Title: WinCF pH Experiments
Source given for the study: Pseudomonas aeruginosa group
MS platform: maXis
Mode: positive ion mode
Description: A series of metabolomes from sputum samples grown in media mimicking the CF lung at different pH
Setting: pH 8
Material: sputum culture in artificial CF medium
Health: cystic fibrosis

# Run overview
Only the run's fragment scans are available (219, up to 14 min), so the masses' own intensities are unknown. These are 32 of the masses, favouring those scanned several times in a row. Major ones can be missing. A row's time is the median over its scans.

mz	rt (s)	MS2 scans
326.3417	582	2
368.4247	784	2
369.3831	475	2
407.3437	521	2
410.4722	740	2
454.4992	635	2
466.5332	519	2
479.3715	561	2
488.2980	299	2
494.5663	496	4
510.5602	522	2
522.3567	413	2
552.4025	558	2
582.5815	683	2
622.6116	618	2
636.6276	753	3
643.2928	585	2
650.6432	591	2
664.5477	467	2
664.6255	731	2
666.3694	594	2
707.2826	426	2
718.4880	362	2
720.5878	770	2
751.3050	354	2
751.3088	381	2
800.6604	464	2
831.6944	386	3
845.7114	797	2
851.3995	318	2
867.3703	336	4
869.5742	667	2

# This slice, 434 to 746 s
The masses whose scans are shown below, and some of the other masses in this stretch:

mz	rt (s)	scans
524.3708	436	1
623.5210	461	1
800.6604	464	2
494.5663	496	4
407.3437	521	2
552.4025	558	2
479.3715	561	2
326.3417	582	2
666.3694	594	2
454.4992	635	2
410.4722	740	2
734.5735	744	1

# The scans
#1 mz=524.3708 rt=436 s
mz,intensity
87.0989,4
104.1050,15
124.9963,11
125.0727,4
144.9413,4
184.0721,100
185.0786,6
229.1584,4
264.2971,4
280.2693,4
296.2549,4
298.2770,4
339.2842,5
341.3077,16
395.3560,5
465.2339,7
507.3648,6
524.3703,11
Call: The ion is C26H55NO7P+. (p = 1.00). Class: Glycerophospholipids.
Fragment ions:
- 341.3077 = C24H39N+•
- 524.3703 = precursor

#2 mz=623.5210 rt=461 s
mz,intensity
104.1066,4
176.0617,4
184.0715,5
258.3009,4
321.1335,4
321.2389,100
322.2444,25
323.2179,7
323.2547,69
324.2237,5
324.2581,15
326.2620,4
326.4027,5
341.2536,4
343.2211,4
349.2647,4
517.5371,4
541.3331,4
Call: The ion is C36H72NaO6+. (p = 0.94).
Fragment ions:
- 321.2389 = C18H34NaO3+
- 323.2179 = C17H32NaO4+
- 323.2547 = C18H36NaO3+

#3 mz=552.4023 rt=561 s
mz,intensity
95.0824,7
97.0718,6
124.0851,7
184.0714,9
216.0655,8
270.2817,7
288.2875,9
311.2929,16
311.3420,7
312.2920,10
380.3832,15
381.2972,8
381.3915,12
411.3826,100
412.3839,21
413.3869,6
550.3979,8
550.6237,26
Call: The ion is C28H59NO7P+. (p = 0.93). Class: Glycerophospholipids.
Fragment ions:
- 288.2875 = C17H38NO2+
- 311.2929 = C20H39O2+
- 411.3826 = C26H51O3+

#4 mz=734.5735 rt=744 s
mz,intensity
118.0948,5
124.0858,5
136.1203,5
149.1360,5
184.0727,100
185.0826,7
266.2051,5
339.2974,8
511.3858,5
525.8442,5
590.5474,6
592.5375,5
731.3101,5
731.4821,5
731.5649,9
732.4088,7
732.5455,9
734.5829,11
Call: phosphatidylcholine; PC 32:0; C40H80NO8P; [M+H]+. Only the total of carbons and double bonds is known.
Fragment ions:
- 590.5474 = C38H72NO3+

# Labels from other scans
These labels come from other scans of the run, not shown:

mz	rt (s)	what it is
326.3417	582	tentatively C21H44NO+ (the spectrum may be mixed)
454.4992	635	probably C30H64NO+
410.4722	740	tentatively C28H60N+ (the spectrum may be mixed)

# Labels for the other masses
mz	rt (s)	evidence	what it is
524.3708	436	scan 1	C26H55NO7P+
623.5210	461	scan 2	C36H72NaO6+
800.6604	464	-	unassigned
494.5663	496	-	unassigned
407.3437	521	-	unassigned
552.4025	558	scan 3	C28H59NO7P+
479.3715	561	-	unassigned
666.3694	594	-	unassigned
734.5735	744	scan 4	PC 32:0, C40H80NO8P [M+H]+